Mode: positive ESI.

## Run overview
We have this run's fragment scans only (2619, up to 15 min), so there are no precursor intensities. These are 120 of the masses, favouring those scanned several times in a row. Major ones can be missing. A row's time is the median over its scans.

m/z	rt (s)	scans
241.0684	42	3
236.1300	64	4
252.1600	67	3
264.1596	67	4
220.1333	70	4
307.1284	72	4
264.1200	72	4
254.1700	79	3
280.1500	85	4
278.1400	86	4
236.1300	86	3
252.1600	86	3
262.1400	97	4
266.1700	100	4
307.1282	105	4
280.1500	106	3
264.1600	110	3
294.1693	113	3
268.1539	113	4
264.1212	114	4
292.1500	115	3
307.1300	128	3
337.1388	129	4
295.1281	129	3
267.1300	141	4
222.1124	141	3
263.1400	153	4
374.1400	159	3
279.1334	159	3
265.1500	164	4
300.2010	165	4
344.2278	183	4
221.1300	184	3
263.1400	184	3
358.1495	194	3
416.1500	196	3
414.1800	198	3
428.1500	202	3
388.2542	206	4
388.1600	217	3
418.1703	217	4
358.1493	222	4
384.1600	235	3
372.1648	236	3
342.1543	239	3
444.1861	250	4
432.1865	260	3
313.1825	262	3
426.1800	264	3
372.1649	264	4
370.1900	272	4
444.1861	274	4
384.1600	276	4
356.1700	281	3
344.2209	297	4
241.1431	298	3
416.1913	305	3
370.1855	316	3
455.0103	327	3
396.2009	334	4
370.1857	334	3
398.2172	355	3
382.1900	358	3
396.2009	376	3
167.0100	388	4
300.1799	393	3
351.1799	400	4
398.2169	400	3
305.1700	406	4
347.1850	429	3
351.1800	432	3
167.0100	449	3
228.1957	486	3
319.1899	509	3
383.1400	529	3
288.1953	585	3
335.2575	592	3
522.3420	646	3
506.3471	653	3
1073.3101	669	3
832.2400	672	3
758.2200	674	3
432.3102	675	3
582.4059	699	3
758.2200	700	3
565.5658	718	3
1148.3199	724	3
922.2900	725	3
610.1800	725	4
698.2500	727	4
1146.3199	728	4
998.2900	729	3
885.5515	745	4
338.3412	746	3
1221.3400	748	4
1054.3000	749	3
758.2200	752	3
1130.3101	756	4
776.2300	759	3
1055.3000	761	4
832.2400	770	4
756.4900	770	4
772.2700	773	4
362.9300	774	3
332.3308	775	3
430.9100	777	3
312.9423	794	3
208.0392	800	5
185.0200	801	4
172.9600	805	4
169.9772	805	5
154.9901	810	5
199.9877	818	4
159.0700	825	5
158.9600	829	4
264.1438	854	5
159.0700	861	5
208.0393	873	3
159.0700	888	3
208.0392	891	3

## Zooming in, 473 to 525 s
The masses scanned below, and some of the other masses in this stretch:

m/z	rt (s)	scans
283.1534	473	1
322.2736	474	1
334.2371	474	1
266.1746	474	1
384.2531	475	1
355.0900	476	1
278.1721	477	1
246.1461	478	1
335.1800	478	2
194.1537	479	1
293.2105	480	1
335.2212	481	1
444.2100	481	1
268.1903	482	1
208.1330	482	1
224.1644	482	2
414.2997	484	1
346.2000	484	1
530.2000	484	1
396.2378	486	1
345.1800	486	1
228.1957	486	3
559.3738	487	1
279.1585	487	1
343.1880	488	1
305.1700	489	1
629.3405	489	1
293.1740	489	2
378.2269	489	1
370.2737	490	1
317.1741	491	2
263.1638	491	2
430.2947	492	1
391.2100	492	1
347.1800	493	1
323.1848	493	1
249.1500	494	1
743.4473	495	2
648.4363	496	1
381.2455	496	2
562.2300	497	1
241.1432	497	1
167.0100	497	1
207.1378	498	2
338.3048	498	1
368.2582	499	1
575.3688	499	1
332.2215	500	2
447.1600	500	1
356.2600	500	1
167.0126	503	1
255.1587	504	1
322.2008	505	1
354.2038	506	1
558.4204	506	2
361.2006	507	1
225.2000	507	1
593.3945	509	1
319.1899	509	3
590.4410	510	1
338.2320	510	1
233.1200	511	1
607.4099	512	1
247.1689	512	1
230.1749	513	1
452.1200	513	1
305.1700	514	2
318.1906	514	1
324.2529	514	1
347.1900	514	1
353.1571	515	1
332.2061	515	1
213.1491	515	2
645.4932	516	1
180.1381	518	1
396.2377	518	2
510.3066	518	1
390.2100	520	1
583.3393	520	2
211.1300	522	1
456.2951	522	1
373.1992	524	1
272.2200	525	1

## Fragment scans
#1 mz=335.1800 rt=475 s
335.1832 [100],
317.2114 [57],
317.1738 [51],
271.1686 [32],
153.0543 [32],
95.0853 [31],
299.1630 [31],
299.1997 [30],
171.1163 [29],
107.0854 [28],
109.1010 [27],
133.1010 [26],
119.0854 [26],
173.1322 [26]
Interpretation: Reads as calcium adduct ion (CaC14H33NO3S+).

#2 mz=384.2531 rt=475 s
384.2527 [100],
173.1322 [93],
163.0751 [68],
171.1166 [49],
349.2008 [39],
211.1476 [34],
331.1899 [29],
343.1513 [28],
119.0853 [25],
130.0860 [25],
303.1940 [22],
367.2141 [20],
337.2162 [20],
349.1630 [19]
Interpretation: Formula candidates: C24H34NO3+, score 0.65. Top candidate: [M+H]+ of C24H33NO3. Assuming C24H34NO3+: fragment formulas: 337.2162 C23H29O2+, 303.1940 C19H27O3+, 211.1476 C16H19+, 173.1322 C13H17+, 171.1166 C13H15+, 163.0751 C10H11O2+, 130.0860 C6H12NO2+, 119.0853 C9H11+.

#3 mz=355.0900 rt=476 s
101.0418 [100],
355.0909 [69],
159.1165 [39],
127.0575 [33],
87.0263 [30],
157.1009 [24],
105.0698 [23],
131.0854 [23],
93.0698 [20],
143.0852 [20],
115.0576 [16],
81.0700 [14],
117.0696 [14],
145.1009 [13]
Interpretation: By mass alone: 145.1009 C11H13+, 143.0852 C11H11+, 131.0854 C10H11+, 117.0696 C9H9+, 105.0698 C8H9+, 93.0698 C7H9+, 81.0700 C6H9+. Formula candidates: C22H15N2OS+, score 0.40.

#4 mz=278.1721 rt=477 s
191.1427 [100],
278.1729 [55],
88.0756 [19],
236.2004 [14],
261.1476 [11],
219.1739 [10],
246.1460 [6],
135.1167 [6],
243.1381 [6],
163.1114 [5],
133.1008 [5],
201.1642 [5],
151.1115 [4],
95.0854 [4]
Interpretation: Likely formula C14H25NO3 ([M+Na]+, ion C14H25NNaO3+). This ion alone may not settle the call.
Annotated peaks:
278.1729: C14H25NNaO3+ (precursor)
246.1460: C13H21NNaO2+ (CH4O lost)
191.1427: C13H19O+
163.1114: C11H15O+
151.1115: C10H15O+
135.1167: C10H15+
133.1008: C10H13+
95.0854: C7H11+
88.0756: C4H10NO+

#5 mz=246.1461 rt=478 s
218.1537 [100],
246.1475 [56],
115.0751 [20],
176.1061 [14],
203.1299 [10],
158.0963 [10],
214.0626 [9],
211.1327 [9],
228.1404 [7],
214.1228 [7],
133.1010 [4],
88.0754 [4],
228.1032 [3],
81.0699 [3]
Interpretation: The ion is C13H21NNaO2+. This ion alone may not settle the call.

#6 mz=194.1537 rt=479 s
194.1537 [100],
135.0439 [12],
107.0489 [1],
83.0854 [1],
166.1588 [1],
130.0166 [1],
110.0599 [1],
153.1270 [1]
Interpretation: Ion formula probably C12H20NO+.

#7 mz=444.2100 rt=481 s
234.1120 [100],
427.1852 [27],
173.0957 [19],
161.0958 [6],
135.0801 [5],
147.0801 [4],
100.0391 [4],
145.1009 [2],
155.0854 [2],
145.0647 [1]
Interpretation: Likely CC(C)(c1ccc(OCC2CNC(=O)O2)cc1)c1ccc(OCC2CNC(=O)O2)cc1 (C23H26N2O6, [M+NH4]+). Class: Benzene and substituted derivatives.
Chance of each structure for C23H26N2O6 [M+NH4]+:
CC(C)(c1ccc(OCC2CNC(=O)O2)cc1)c1ccc(OCC2CNC(=O)O2)cc1, p=0.73
something else, p=0.27
Annotated peaks:
427.1852: C23H27N2O6+ (NH3 lost)
234.1120: C13H16NO3+ (*C(C)(C)c1ccc(OCC2CNC(=O)O2)cc1)
173.0957: C12H13O+
161.0958: C11H13O+
135.0801: C9H11O+

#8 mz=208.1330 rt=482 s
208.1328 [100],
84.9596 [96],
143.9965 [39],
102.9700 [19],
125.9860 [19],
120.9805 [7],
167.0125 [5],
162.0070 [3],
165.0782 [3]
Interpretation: Ion formula probably C12H18NO2+. The call may need more than this one scan. Much of the strong signal is not assigned to this ion.

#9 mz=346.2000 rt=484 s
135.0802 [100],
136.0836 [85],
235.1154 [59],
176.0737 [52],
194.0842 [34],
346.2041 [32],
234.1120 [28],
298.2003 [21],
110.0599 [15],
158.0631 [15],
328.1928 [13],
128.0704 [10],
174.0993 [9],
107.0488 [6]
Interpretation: By mass alone: 135.0802 C9H11O+, 128.0704 C6H10NO2+, 110.0599 C6H8NO+, 107.0488 C7H7O+.

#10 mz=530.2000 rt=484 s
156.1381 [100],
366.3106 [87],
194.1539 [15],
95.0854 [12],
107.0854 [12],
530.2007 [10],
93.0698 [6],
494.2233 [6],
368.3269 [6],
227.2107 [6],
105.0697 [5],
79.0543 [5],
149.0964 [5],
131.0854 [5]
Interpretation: By mass alone: 156.1381 C9H18NO+, 149.0964 C10H13O+, 131.0854 C10H11+, 107.0854 C8H11+, 105.0697 C8H9+, 95.0854 C7H11+, 93.0698 C7H9+, 79.0543 C6H7+.

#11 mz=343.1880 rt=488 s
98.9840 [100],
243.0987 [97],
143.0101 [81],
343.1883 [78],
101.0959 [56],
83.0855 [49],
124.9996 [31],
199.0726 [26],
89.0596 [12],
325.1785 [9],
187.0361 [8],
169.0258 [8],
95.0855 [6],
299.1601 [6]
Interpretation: Tentatively bis(2-butoxyethyl) 2-hydroxyethyl phosphate, CCCCOCCOP(=O)(OCCO)OCCOCCCC (C14H31O7P, [M+H]+). Class: Organic phosphoric acids and derivatives.
Chance of each structure for C14H31O7P [M+H]+:
bis(2-butoxyethyl) 2-hydroxyethyl phosphate, CCCCOCCOP(=O)(OCCO)OCCOCCCC, p=0.62
CCCCOCCOCCOP(=O)(O)OCCOCCCC (in silico), p=0.05
something else, p=0.33
Annotated peaks:
343.1883: C14H32O7P+ (precursor)
299.1601: C12H28O6P+ (C2H4O lost)
243.0987: C8H20O6P+
199.0726: C6H16O5P+
187.0361: C4H12O6P+
169.0258: C4H10O5P+
143.0101: C2H8O5P+
124.9996: C2H6O4P+
101.0959: C6H13O+
98.9840: H4O4P+
95.0855: C7H11+
89.0596: C4H9O2+
83.0855: C6H11+

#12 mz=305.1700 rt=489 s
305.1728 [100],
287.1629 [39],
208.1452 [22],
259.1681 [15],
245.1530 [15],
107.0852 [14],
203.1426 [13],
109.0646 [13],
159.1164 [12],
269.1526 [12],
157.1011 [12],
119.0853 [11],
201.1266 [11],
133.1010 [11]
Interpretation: Reads as calcium adduct ion (CaC13H31NO2S+).

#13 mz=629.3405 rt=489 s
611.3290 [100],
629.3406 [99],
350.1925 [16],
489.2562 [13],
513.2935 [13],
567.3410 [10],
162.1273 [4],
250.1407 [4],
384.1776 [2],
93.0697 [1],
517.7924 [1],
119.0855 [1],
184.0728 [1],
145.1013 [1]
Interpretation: Precursor loses H2O to 611.3290. Formula candidates: C32H50N2NaO9+, score 0.26.

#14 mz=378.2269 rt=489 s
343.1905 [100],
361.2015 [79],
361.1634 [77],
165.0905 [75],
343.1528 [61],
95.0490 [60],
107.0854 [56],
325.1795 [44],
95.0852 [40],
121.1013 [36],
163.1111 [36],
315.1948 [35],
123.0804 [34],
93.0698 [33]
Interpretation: Precursor loses H2O + NH3 to 343.1905. By mass alone: 163.1111 C11H15O+, 123.0804 C8H11O+, 121.1013 C9H13+, 107.0854 C8H11+, 95.0852 C7H11+, 95.0490 C6H7O+, 93.0698 C7H9+.

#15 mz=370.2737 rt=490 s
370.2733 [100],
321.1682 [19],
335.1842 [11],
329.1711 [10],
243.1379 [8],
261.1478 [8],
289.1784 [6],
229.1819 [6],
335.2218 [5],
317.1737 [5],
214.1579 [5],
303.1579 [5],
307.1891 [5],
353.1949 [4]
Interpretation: Not annotated.

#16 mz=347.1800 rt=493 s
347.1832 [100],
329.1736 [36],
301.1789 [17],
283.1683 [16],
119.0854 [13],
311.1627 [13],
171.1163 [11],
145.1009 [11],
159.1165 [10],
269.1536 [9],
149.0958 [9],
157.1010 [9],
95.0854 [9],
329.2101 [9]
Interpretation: By mass alone: 171.1163 C13H15+, 159.1165 C12H15+, 157.1010 C12H13+, 149.0958 C10H13O+, 145.1009 C11H13+, 119.0854 C9H11+, 95.0854 C7H11+.

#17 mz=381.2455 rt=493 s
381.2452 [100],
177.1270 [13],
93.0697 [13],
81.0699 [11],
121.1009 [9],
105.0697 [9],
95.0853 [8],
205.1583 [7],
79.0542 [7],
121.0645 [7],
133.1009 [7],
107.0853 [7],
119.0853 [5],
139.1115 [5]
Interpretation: Formula candidates: C22H37O3S+, score 0.55. Assuming C22H37O3S+: peaks explained: 205.1583 C14H21O+, 177.1270 C12H17O+, 139.1115 C9H15O+, 133.1009 C10H13+, 121.1009 C9H13+, 121.0645 C8H9O+, 119.0853 C9H11+, 107.0853 C8H11+, 105.0697 C8H9+, 95.0853 C7H11+, 93.0697 C7H9+, 81.0699 C6H9+, 79.0542 C6H7+.

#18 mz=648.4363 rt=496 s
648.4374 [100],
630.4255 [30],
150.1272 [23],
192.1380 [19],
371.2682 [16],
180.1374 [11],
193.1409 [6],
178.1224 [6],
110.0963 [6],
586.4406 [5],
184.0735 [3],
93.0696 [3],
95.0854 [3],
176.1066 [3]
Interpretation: Precursor loses H2O to 630.4255. Formula candidates: C39H58N3O5+, score 0.69. Top candidate: [M+H]+ of C39H57N3O5. Assuming C39H58N3O5+: assigned product ions: 630.4255 C39H56N3O4+, 371.2682 C23H35N2O2+, 192.1380 C12H18NO+, 180.1374 C11H18NO+, 178.1224 C11H16NO+, 176.1066 C11H14NO+, 150.1272 C10H16N+, 110.0963 C7H12N+, 95.0854 C7H11+, 93.0696 C7H9+.

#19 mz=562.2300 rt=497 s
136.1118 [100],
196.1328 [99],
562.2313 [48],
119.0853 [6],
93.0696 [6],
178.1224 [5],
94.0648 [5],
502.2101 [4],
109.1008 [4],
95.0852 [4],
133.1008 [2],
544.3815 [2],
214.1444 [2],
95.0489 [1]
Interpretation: By mass alone: 136.1118 C9H14N+, 119.0853 C9H11+, 93.0696 C7H9+.

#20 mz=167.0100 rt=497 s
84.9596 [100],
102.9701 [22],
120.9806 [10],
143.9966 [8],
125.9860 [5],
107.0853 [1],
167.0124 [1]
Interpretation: Reads as calcium adduct ion (CaC3H8N2O2Na+).

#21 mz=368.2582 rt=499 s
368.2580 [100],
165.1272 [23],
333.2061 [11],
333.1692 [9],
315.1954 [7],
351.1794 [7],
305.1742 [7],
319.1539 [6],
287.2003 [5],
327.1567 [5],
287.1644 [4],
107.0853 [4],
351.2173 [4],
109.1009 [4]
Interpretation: Ion formula probably C24H34NO2+.
Annotated peaks:
368.2580: C24H34NO2+ (precursor)
287.2003: C19H27O2+ (C5H7N lost)
165.1272: C11H17O+
109.1009: C8H13+
107.0853: C8H11+

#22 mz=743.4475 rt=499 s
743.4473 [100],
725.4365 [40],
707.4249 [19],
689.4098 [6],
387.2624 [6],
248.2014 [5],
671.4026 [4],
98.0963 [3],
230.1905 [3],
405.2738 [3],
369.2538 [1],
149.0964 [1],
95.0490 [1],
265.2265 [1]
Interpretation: Precursor loses H2O to 725.4365, 2 H2O to 707.4249. Formula candidates: C41H63N2O10+, score 0.66. Top candidate: [M+H]+ of C41H62N2O10. Assuming C41H63N2O10+: fragments: 725.4365 C41H61N2O9+, 707.4249 C41H59N2O8+, 671.4026 C41H55N2O6+, 405.2738 C23H37N2O4+, 387.2624 C23H35N2O3+, 248.2014 C16H26NO+, 230.1905 C16H24N+, 98.0963 C6H12N+.

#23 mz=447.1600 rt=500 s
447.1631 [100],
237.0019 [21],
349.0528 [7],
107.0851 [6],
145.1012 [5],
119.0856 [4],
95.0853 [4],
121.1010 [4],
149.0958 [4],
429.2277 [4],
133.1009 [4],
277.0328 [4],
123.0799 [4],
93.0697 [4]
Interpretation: By mass alone: 149.0958 C10H13O+, 145.1012 C11H13+, 133.1009 C10H13+, 123.0799 C8H11O+, 121.1010 C9H13+, 119.0856 C9H11+, 107.0851 C8H11+, 95.0853 C7H11+, 93.0697 C7H9+.

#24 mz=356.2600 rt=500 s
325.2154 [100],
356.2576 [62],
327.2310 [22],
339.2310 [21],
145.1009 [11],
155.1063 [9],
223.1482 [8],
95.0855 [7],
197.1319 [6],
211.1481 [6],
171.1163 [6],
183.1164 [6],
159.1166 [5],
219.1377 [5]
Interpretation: Ion formula probably C23H34NO2+.
Annotated peaks:
356.2576: C23H34NO2+ (precursor)
339.2310: C23H31O2+ (NH3 lost)
327.2310: C22H31O2+ (CH3N lost)
325.2154: C22H29O2+ (CH5N lost)
223.1482: C17H19+
219.1377: C14H19O2+
211.1481: C16H19+
197.1319: C15H17+
183.1164: C14H15+
171.1163: C13H15+
159.1166: C12H15+
155.1063: C9H15O2+
145.1009: C11H13+
95.0855: C7H11+

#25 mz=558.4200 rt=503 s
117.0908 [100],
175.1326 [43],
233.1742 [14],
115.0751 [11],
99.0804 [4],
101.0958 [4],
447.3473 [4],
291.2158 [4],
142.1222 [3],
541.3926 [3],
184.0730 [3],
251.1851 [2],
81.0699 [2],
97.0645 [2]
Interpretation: Tentatively PPG (9), CC(O)COC(C)COC(C)COC(C)COC(C)COC(C)COC(C)COC(C)COC(C)CO (C27H56O10, [M+NH4]+). Class: Organooxygen compounds.
Chance of each structure for C27H56O10 [M+NH4]+:
PPG (9), CC(O)COC(C)COC(C)COC(C)COC(C)COC(C)COC(C)COC(C)COC(C)CO, p=0.67
something else, p=0.33
Annotated peaks:
233.1742: C12H25O4+
175.1326: C9H19O3+
117.0908: C6H13O2+
115.0751: C6H11O2+
101.0958: C6H13O+
99.0804: C6H11O+

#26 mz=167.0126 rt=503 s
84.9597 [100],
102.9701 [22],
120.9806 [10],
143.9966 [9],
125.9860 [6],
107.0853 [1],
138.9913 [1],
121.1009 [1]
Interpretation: Likely inorganic or metal-containing ion.

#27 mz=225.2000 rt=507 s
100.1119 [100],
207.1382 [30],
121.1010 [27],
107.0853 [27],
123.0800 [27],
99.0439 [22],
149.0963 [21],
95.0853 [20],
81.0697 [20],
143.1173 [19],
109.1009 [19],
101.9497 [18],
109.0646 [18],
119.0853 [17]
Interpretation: Unassigned.

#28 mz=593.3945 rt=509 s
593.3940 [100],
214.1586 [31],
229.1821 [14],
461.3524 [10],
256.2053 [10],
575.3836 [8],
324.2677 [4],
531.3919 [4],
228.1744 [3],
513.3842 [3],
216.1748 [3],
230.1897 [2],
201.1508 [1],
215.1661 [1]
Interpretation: Precursor loses H2O to 575.3836, C5H8O4 to 461.3524. Formula candidates: C36H53N2O5+, score 0.86. Assuming C36H53N2O5+: assigned product ions: 575.3836 C36H51N2O4+, 531.3919 C35H51N2O2+, 513.3842 C35H49N2O+, 461.3524 C31H45N2O+, 324.2677 C23H34N+, 256.2053 C18H26N+, 230.1897 C16H24N+, 228.1744 C16H22N+, 216.1748 C15H22N+, 214.1586 C15H20N+.

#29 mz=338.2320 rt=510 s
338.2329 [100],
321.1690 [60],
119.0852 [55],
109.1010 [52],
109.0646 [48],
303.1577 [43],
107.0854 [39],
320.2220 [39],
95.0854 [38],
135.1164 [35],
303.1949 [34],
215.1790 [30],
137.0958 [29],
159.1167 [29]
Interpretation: The ion is C19H32NO4+.
Annotated peaks:
338.2329: C19H32NO4+ (precursor)
320.2220: C19H30NO3+ (H2O lost)
303.1949: C19H27O3+ (H2O + NH3 lost)
215.1790: C16H23+
159.1167: C12H15+
137.0958: C9H13O+
135.1164: C10H15+
119.0852: C9H11+
109.1010: C8H13+
109.0646: C7H9O+
107.0854: C8H11+
95.0854: C7H11+

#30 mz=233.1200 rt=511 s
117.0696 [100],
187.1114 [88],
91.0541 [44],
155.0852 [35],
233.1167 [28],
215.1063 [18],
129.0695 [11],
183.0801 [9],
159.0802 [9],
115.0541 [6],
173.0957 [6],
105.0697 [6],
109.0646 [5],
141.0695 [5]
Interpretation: Unknown.

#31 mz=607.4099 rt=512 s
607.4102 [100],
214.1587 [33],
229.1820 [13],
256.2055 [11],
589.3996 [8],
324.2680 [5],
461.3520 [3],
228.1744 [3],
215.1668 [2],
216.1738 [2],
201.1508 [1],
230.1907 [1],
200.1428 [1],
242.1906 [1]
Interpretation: Precursor loses H2O to 589.3996, C6H10O4 to 461.3520. Formula candidates: C37H55N2O5+, score 0.84. Top candidate: [M+H]+ of C37H54N2O5. Assuming C37H55N2O5+: assigned product ions: 589.3996 C37H53N2O4+, 461.3520 C31H45N2O+, 324.2680 C23H34N+, 256.2055 C18H26N+, 228.1744 C16H22N+, 216.1738 C15H22N+, 214.1587 C15H20N+.

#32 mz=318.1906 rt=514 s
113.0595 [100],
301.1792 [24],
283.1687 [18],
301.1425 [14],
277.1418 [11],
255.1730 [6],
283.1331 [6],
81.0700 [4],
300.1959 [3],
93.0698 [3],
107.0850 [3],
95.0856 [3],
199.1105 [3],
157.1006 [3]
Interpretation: Likely formula C15H24O6 ([M+NH4]+, ion C15H28NO6+). A better scan would help confirm this.
Annotated peaks:
113.0595: C6H9O2+

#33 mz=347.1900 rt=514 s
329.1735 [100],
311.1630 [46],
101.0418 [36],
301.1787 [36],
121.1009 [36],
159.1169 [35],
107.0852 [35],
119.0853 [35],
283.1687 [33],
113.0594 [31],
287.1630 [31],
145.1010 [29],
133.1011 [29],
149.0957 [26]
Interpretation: Reads as calcium adduct ion (CaC16H34NO2Cl+).

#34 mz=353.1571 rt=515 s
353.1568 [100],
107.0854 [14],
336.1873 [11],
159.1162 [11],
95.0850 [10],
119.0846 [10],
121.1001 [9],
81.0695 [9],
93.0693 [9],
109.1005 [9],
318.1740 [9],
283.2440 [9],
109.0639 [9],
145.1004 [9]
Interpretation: By mass alone: 159.1162 C12H15+, 145.1004 C11H13+, 109.1005 C8H13+, 107.0854 C8H11+, 95.0850 C7H11+, 93.0693 C7H9+, 81.0695 C6H9+.

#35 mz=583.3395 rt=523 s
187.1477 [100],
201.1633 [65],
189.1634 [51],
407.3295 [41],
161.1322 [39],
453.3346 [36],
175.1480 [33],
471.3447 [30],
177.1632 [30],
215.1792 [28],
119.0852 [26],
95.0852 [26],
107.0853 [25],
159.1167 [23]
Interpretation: By mass alone: 161.1322 C12H17+, 159.1167 C12H15+, 119.0852 C9H11+, 107.0853 C8H11+, 95.0852 C7H11+. Formula candidates: C31H52O8P+, score 0.44.

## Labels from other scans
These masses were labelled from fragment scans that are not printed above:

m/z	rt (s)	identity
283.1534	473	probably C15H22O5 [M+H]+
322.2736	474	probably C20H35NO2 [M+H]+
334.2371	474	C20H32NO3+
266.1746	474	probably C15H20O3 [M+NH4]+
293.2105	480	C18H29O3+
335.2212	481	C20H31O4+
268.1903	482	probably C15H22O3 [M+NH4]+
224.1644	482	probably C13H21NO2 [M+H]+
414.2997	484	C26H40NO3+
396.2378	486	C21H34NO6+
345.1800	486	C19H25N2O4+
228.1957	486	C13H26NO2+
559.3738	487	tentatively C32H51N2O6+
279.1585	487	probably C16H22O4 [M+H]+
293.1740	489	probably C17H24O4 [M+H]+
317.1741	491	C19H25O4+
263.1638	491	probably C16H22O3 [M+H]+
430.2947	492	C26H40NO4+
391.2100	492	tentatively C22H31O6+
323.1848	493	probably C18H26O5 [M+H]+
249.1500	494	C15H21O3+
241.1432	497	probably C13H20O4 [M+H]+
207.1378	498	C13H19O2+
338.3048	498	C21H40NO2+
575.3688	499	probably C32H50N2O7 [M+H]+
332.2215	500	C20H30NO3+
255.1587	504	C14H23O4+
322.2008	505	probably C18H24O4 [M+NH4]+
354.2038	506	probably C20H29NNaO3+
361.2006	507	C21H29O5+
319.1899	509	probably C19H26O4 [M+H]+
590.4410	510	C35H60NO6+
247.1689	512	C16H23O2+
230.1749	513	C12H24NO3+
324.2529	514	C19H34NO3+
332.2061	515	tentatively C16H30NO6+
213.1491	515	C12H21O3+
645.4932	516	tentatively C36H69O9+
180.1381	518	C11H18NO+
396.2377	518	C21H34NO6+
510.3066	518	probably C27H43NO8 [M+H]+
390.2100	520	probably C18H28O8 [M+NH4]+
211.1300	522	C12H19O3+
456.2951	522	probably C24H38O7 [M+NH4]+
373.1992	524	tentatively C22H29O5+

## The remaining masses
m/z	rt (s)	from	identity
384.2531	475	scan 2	no label
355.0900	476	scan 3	no label
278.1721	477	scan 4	probably C14H25NO3 [M+Na]+
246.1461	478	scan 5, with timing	probably [M+Na]+ of the molecule that gives 224.1644 (C13H21NO2)
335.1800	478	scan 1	probably a calcium adduct ion
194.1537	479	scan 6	tentatively C12H20NO+
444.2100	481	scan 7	likely CC(C)(c1ccc(OCC2CNC(=O)O2)cc1)c1ccc(OCC2CNC(=O)O2)cc1, C23H26N2O6 [M+NH4]+, usually a lab contaminant
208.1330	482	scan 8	tentatively C12H18NO2+ (the spectrum may be mixed)
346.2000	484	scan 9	no label
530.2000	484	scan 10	no label
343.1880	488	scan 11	tentatively bis(2-butoxyethyl) 2-hydroxyethyl phosphate, C14H31O7P [M+H]+, usually a lab contaminant
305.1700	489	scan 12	probably a calcium adduct ion
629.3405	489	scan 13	no label
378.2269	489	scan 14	no label
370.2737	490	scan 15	no label
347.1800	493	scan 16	no label
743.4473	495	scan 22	no label
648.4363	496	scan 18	no label
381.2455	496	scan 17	no label
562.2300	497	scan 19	no label
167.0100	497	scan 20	probably a calcium adduct ion
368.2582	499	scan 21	tentatively C24H34NO2+
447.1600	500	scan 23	no label
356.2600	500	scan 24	tentatively C23H34NO2+
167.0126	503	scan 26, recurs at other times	probably an inorganic or metal-containing ion (perhaps background, or a peak's tail)
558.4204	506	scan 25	tentatively PPG (9), C27H56O10 [M+NH4]+, usually a lab contaminant
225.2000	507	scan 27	no label
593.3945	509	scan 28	no label
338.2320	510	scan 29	C19H32NO4+
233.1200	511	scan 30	no label
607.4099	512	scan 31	no label
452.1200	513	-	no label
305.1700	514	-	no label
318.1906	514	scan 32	probably C15H24O6 [M+NH4]+
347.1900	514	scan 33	probably a calcium adduct ion
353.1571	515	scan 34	no label
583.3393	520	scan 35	no label
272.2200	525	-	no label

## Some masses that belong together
- At 482 s, 2 masses probably come from one molecule, C13H21NO2: 224.1644 [M+H]+ and 246.1461 [M+Na]+.